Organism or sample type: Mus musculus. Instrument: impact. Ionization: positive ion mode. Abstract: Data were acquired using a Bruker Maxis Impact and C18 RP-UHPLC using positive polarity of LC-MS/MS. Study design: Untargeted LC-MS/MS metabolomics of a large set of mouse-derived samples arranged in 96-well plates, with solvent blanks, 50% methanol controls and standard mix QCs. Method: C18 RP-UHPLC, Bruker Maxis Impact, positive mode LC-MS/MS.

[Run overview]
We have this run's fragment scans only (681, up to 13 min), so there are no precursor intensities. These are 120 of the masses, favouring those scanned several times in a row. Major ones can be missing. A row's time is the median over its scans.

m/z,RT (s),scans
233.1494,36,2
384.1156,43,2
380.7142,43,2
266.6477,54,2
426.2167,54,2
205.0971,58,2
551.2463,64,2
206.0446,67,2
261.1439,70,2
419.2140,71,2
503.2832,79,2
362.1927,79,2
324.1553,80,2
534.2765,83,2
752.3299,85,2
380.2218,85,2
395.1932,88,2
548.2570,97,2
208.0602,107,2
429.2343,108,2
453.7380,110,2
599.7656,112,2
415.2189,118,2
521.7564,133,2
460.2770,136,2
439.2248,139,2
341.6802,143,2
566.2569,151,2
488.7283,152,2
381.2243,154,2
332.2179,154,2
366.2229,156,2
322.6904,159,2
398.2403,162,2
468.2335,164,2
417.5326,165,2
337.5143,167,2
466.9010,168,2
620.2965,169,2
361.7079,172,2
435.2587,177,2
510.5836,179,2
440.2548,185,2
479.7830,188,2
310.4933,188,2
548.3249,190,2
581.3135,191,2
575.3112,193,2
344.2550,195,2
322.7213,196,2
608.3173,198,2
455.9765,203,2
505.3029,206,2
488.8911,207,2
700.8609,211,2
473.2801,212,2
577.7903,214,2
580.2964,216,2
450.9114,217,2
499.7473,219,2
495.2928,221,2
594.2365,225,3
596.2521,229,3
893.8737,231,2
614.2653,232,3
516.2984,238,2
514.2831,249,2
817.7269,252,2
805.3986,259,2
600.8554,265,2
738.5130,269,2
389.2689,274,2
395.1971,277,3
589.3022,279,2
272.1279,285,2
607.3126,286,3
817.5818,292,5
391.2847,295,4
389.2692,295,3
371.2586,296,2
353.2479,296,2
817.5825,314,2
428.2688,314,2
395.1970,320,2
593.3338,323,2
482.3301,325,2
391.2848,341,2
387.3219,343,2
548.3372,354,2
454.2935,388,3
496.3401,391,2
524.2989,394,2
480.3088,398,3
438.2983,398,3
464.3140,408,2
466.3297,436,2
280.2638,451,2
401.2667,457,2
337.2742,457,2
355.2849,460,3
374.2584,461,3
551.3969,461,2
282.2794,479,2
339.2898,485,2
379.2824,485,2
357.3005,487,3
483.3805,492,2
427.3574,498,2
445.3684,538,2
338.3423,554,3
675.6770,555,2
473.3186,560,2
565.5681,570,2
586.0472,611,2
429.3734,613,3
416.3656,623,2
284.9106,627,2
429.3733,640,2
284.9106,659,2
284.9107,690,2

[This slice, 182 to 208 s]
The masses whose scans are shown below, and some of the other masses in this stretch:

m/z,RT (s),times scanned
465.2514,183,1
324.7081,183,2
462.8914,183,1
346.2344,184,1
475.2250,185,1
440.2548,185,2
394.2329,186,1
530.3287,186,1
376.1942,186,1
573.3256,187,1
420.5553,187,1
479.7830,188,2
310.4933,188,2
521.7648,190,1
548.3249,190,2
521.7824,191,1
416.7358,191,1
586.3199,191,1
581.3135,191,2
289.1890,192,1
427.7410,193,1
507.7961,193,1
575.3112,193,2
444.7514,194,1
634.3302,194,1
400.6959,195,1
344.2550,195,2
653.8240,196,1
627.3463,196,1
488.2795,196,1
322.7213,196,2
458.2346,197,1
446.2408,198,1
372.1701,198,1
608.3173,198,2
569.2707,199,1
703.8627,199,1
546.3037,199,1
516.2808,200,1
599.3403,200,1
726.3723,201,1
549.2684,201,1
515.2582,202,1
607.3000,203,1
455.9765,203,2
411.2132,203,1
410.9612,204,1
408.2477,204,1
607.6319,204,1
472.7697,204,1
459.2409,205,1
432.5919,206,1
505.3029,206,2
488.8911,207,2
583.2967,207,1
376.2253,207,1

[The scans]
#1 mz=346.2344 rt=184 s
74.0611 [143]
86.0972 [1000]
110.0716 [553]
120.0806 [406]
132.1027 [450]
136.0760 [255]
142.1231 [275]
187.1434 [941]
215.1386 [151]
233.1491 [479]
[M+H]+ of C16H31N3O5; a weak lead is Thr-Leu-Ile, CCC(C)C(NC(=O)C(CC(C)C)NC(=O)C(N)C(C)O)C(=O)O or something close to it. Confidence 0.52. Class: Polypeptides.
Peak formulas, by exact mass: 86.0972 C5H12N+; 110.0716 C5H8N3+; 132.1027 C6H14NO2+; 136.0760 C8H10NO+; 142.1231 C8H16NO+; 187.1434 C9H19N2O2+; 215.1386 C10H19N2O3+; 233.1491 C10H21N2O4+

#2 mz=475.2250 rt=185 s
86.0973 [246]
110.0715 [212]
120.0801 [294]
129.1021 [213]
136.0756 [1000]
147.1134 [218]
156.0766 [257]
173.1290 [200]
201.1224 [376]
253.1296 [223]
By mass alone: 156.0766 C6H10N3O2+, 136.0756 C8H10NO+, 129.1021 C6H13N2O+, 110.0715 C5H8N3+.

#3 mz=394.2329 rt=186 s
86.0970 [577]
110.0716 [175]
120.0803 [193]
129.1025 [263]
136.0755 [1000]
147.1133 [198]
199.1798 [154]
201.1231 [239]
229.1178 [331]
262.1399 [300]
Tentative composition C20H32N3O5+. Confidence 0.61.
Peak formulas, by exact mass: 86.0970 C5H12N+; 110.0716 C5H8N3+; 129.1025 C6H13N2O+; 136.0755 C8H10NO+; 147.1133 C6H15N2O2+; 199.1798 C11H23N2O+; 201.1231 C9H17N2O3+; 229.1178 C10H17N2O4+; 262.1399 C10H20N3O5+

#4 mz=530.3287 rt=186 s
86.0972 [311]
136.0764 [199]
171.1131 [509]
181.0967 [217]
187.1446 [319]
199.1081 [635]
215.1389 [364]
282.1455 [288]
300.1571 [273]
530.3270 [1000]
Tentative composition C23H44N7O7+. This scan alone may not settle the call. Confidence 0.68.
Peak formulas, by exact mass: 86.0972 C5H12N+; 136.0764 C8H10NO+; 171.1131 C8H15N2O2+; 181.0967 C9H13N2O2+; 187.1446 C9H19N2O2+; 199.1081 C9H15N2O3+; 215.1389 C10H19N2O3+; 300.1571 C15H24O6+•; 530.3270 C23H44N7O7+ precursor

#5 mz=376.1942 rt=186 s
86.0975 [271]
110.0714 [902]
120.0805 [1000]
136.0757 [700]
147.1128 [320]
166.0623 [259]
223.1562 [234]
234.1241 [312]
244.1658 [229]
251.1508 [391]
By mass alone: 147.1128 C6H15N2O2+, 136.0757 C8H10NO+, 110.0714 C5H8N3+.

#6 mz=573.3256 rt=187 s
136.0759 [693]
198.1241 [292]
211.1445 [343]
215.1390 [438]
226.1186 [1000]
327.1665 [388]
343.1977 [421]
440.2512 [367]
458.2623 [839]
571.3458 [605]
Ion C25H45N6O9+, likely [M+H]+ of C25H44N6O9; structure open. This scan alone may not settle the call. Confidence 0.86.
Peak formulas, by exact mass: 136.0759 C8H10NO+; 198.1241 C9H16N3O2+; 211.1445 C11H19N2O2+; 215.1390 C10H19N2O3+; 226.1186 C10H16N3O3+; 327.1665 C14H23N4O5+; 343.1977 C15H27N4O5+; 440.2512 C20H34N5O6+

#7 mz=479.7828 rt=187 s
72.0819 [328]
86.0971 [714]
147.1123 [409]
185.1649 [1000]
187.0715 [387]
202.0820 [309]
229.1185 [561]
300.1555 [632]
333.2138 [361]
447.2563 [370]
By mass alone: 147.1123 C6H15N2O2+.

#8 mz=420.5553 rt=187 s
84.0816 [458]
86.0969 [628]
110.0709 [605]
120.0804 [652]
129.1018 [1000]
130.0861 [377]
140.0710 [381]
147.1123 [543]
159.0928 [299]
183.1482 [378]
By mass alone: 147.1123 C6H15N2O2+, 140.0710 C7H10NO2+, 130.0861 C6H12NO2+, 110.0709 C5H8N3+, 86.0969 C5H12N+.

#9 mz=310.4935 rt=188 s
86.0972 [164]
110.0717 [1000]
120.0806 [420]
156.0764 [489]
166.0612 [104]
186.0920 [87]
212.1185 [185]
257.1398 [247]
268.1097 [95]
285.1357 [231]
Not annotated.

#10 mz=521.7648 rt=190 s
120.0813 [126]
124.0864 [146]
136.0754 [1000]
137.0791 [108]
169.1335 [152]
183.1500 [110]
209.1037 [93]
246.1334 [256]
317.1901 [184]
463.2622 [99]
By mass alone: 169.1335 C9H17N2O+, 136.0754 C8H10NO+, 124.0864 C6H10N3+.

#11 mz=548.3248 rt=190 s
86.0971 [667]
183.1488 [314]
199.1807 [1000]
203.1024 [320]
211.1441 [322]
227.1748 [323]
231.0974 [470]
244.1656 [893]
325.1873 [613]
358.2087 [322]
Tentative composition C27H50NO8S+. This spectrum alone may not be enough to confirm it. Some main peaks are unassigned, so the spectrum may be mixed.

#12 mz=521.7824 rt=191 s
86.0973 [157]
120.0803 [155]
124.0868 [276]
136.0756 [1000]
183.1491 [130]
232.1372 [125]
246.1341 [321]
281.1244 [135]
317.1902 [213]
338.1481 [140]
By mass alone: 136.0756 C8H10NO+, 124.0868 C6H10N3+.

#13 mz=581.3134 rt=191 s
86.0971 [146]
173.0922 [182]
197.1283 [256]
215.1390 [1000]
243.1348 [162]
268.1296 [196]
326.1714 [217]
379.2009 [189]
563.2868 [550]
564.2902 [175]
By mass alone: 173.0922 C7H13N2O3+.

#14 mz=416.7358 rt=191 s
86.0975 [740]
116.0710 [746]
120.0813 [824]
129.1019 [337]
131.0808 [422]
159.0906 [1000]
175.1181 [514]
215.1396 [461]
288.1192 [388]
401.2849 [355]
By mass alone: 131.0808 C5H11N2O2+, 129.1019 C6H13N2O+, 116.0710 C5H10NO2+.

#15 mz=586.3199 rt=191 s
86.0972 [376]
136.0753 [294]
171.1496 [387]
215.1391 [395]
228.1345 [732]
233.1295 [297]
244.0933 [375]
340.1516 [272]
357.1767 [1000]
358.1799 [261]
By mass alone: 171.1496 C9H19N2O+.

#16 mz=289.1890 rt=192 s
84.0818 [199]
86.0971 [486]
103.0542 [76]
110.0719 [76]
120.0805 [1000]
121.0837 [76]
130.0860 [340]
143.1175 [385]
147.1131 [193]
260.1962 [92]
By mass alone: 147.1131 C6H15N2O2+, 130.0860 C6H12NO2+, 103.0542 C8H7+, 86.0971 C5H12N+.

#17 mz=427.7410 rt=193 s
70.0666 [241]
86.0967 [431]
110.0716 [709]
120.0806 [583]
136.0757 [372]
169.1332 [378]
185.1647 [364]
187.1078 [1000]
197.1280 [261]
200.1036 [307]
By mass alone: 136.0757 C8H10NO+, 86.0967 C5H12N+.

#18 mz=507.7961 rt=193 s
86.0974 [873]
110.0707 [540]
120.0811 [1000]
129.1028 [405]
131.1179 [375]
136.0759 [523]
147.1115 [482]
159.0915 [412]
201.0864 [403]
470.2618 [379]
By mass alone: 159.0915 C10H11N2+, 136.0759 C8H10NO+, 131.1179 C6H15N2O+, 129.1028 C6H13N2O+, 110.0707 C5H8N3+.

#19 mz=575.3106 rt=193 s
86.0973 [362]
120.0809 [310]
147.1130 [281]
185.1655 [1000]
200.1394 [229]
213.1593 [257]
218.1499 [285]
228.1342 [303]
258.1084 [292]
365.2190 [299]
By mass alone: 147.1130 C6H15N2O2+.

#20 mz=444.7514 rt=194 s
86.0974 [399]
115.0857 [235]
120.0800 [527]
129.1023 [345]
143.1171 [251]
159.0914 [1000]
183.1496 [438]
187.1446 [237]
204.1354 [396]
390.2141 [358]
By mass alone: 159.0914 C10H11N2+, 129.1023 C6H13N2O+.

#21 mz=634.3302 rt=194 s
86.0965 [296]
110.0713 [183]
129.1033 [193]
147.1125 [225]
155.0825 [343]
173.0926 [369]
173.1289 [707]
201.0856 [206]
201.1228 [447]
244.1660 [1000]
By mass alone: 147.1125 C6H15N2O2+, 110.0713 C5H8N3+, 86.0965 C5H12N+.

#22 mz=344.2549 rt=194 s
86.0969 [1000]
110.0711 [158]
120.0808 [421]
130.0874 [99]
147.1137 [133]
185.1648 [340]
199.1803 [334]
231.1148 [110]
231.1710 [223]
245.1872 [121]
[M+H]+ of C17H33N3O4; a weak lead is Leu-Ile-Val, CCC(C)C(NC(=O)C(N)CC(C)C)C(=O)NC(C(=O)O)C(C)C or something close to it. Confidence 0.51.
Peak formulas, by exact mass: 86.0969 C5H12N+; 110.0711 C5H8N3+; 147.1137 C6H15N2O2+; 185.1648 C10H21N2O+; 199.1803 C11H23N2O+; 231.1710 C11H23N2O3+

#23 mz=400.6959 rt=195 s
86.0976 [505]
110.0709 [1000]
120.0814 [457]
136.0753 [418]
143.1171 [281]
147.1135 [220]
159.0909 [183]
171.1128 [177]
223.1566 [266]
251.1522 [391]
By mass alone: 171.1128 C8H15N2O2+, 136.0753 C8H10NO+, 110.0709 C5H8N3+.

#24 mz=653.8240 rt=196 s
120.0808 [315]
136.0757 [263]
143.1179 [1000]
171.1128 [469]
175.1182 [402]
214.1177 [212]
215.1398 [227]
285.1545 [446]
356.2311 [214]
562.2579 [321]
By mass alone: 171.1128 C8H15N2O2+, 143.1179 C7H15N2O+, 136.0757 C8H10NO+.

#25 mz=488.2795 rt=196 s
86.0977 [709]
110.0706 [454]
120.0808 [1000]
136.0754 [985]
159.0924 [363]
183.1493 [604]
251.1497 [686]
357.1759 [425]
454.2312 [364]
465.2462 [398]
By mass alone: 136.0754 C8H10NO+.

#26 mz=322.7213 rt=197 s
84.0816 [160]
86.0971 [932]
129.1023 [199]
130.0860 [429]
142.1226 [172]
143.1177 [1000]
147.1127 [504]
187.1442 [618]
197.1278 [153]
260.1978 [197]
No annotation.

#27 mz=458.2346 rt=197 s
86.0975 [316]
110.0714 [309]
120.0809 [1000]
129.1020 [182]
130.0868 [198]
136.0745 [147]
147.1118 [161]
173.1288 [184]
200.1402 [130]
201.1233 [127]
By mass alone: 173.1288 C8H17N2O2+, 130.0868 C6H12NO2+, 129.1020 C6H13N2O+, 110.0714 C5H8N3+.

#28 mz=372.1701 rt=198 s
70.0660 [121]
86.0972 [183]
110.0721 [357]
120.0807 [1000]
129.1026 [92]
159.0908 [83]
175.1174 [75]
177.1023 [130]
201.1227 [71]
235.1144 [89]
By mass alone: 129.1026 C6H13N2O+.

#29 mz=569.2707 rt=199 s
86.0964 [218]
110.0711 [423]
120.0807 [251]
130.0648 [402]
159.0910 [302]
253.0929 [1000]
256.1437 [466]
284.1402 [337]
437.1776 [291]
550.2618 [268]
By mass alone: 159.0910 C10H11N2+, 130.0648 C9H8N+, 110.0711 C5H8N3+, 86.0964 C5H12N+.

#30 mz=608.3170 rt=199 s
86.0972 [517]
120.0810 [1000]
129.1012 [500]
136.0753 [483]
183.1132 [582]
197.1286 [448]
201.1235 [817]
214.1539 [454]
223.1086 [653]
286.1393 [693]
By mass alone: 136.0753 C8H10NO+.

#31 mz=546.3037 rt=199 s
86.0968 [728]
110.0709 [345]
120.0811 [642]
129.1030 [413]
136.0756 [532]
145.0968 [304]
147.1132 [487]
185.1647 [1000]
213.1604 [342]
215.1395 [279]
Tentative composition C30H44NO8+. This spectrum alone may not be enough to confirm it. Some main peaks are unassigned, so the spectrum may be mixed.

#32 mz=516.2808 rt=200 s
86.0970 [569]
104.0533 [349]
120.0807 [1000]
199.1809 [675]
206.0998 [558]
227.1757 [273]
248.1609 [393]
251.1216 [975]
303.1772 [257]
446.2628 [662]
By mass alone: 86.0970 C5H12N+.

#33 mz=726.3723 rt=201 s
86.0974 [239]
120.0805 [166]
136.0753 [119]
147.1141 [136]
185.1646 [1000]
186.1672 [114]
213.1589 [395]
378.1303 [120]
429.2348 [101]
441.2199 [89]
No confident match or formula.

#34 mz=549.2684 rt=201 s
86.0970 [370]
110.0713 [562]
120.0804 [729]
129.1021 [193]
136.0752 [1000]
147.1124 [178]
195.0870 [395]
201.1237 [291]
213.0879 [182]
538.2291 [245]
Tentative composition C25H37N6O8+. This spectrum alone may not be enough to confirm it. Confidence 0.61.
Peak formulas, by exact mass: 86.0970 C5H12N+; 110.0713 C5H8N3+; 129.1021 C6H13N2O+; 136.0752 C8H10NO+; 147.1124 C6H15N2O2+; 201.1237 C9H17N2O3+; 213.0879 C10H9N6+

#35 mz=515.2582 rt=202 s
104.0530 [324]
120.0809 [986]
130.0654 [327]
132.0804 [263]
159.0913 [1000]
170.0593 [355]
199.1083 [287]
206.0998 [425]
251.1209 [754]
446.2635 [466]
By mass alone: 159.0913 C10H11N2+, 132.0804 C9H10N+, 130.0654 C9H8N+.

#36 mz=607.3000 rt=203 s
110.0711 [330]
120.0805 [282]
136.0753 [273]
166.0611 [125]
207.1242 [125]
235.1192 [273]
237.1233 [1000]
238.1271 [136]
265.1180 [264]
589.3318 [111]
By mass alone: 110.0711 C5H8N3+.

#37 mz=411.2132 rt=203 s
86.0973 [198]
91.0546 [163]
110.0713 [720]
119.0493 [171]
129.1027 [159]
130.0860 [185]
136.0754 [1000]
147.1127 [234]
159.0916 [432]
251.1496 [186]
By mass alone: 159.0916 C10H11N2+, 147.1127 C6H15N2O2+, 136.0754 C8H10NO+, 130.0860 C6H12NO2+, 129.1027 C6H13N2O+, 110.0713 C5H8N3+, 91.0546 C7H7+.

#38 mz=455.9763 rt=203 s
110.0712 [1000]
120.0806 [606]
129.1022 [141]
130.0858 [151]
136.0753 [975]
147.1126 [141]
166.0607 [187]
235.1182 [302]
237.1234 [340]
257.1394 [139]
By mass alone: 147.1126 C6H15N2O2+, 129.1022 C6H13N2O+, 110.0712 C5H8N3+.

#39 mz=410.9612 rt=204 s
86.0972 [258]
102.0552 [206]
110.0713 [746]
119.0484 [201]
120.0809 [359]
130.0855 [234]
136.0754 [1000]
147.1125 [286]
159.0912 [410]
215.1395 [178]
By mass alone: 159.0912 C10H11N2+, 147.1125 C6H15N2O2+, 136.0754 C8H10NO+, 110.0713 C5H8N3+, 102.0552 C4H8NO2+.

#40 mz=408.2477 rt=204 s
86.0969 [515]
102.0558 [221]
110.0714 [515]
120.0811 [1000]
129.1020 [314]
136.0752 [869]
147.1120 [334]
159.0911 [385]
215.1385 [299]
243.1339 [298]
Tentative composition C21H34N3O5+. Confidence 0.51.
Peak formulas, by exact mass: 86.0969 C5H12N+; 102.0558 C4H8NO2+; 110.0714 C5H8N3+; 129.1020 C6H13N2O+; 136.0752 C8H10NO+; 147.1120 C6H15N2O2+; 159.0911 C10H11N2+; 215.1385 C10H19N2O3+; 243.1339 C11H19N2O4+

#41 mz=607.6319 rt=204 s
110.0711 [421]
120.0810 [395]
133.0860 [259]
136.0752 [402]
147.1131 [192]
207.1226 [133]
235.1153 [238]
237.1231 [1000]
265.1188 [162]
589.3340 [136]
By mass alone: 147.1131 C6H15N2O2+, 133.0860 C6H13O3+, 110.0711 C5H8N3+.

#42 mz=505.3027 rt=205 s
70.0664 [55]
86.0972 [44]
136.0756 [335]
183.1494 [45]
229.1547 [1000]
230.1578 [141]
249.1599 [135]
[M+H]+ of C26H40N4O6; a weak lead is CCC(C)C(NC(=O)C1CCCN1C(=O)C(NC(=O)C(N)Cc1ccc(O)cc1)C(C)CC)C(=O)O or something close to it. Confidence 0.53.
Peak formulas, by exact mass: 86.0972 C5H12N+; 136.0756 C8H10NO+; 183.1494 C10H19N2O+; 229.1547 C11H21N2O3+; 249.1599 C14H21N2O2+

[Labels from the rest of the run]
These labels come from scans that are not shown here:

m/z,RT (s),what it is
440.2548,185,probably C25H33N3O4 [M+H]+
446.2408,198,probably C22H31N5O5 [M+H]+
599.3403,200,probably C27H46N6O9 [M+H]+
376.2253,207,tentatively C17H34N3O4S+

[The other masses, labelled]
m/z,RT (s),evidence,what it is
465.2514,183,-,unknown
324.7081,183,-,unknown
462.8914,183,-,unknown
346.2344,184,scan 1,"tentatively Thr-Leu-Ile or an isomer, C16H31N3O5 [M+H]+"
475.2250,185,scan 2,unknown
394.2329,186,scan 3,tentatively C20H32N3O5+
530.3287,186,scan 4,tentatively C23H44N7O7+
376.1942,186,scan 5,unknown
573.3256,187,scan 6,probably C25H44N6O9 [M+H]+
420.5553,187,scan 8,unknown
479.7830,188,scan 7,unknown
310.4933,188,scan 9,unknown
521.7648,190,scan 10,unknown
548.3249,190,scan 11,tentatively C27H50NO8S+ (the spectrum may be mixed)
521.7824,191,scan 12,unknown
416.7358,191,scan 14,unknown
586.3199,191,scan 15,unknown
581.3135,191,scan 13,unknown
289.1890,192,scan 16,unknown
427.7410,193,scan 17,unknown
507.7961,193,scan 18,unknown
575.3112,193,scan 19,unknown
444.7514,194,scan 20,unknown
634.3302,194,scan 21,unknown
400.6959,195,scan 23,unknown
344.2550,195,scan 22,"tentatively Leu-Ile-Val or an isomer, C17H33N3O4 [M+H]+"
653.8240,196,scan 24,unknown
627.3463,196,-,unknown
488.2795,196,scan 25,unknown
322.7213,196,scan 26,unknown
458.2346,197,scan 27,unknown
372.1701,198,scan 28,unknown
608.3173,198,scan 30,unknown
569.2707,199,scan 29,unknown
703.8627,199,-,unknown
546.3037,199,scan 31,tentatively C30H44NO8+ (the spectrum may be mixed)
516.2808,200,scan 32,unknown
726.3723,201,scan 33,unknown
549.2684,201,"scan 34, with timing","tentatively C25H37N6O8+, though it may just be [M+2Na-H]+ of the molecule that gives 505.3029 (C26H40N4O6)"
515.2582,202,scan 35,unknown
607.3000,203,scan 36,unknown
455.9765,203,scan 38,unknown
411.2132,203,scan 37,unknown
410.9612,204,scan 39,unknown
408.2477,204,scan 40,tentatively C21H34N3O5+
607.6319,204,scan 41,unknown
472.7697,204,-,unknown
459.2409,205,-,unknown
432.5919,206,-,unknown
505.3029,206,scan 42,"tentatively CCC(C)C(NC(=O)C1CCCN1C(=O)C(NC(=O)C(N)Cc1ccc(O)cc1)C(C)CC)C(=O)O or an isomer, C26H40N4O6 [M+H]+"
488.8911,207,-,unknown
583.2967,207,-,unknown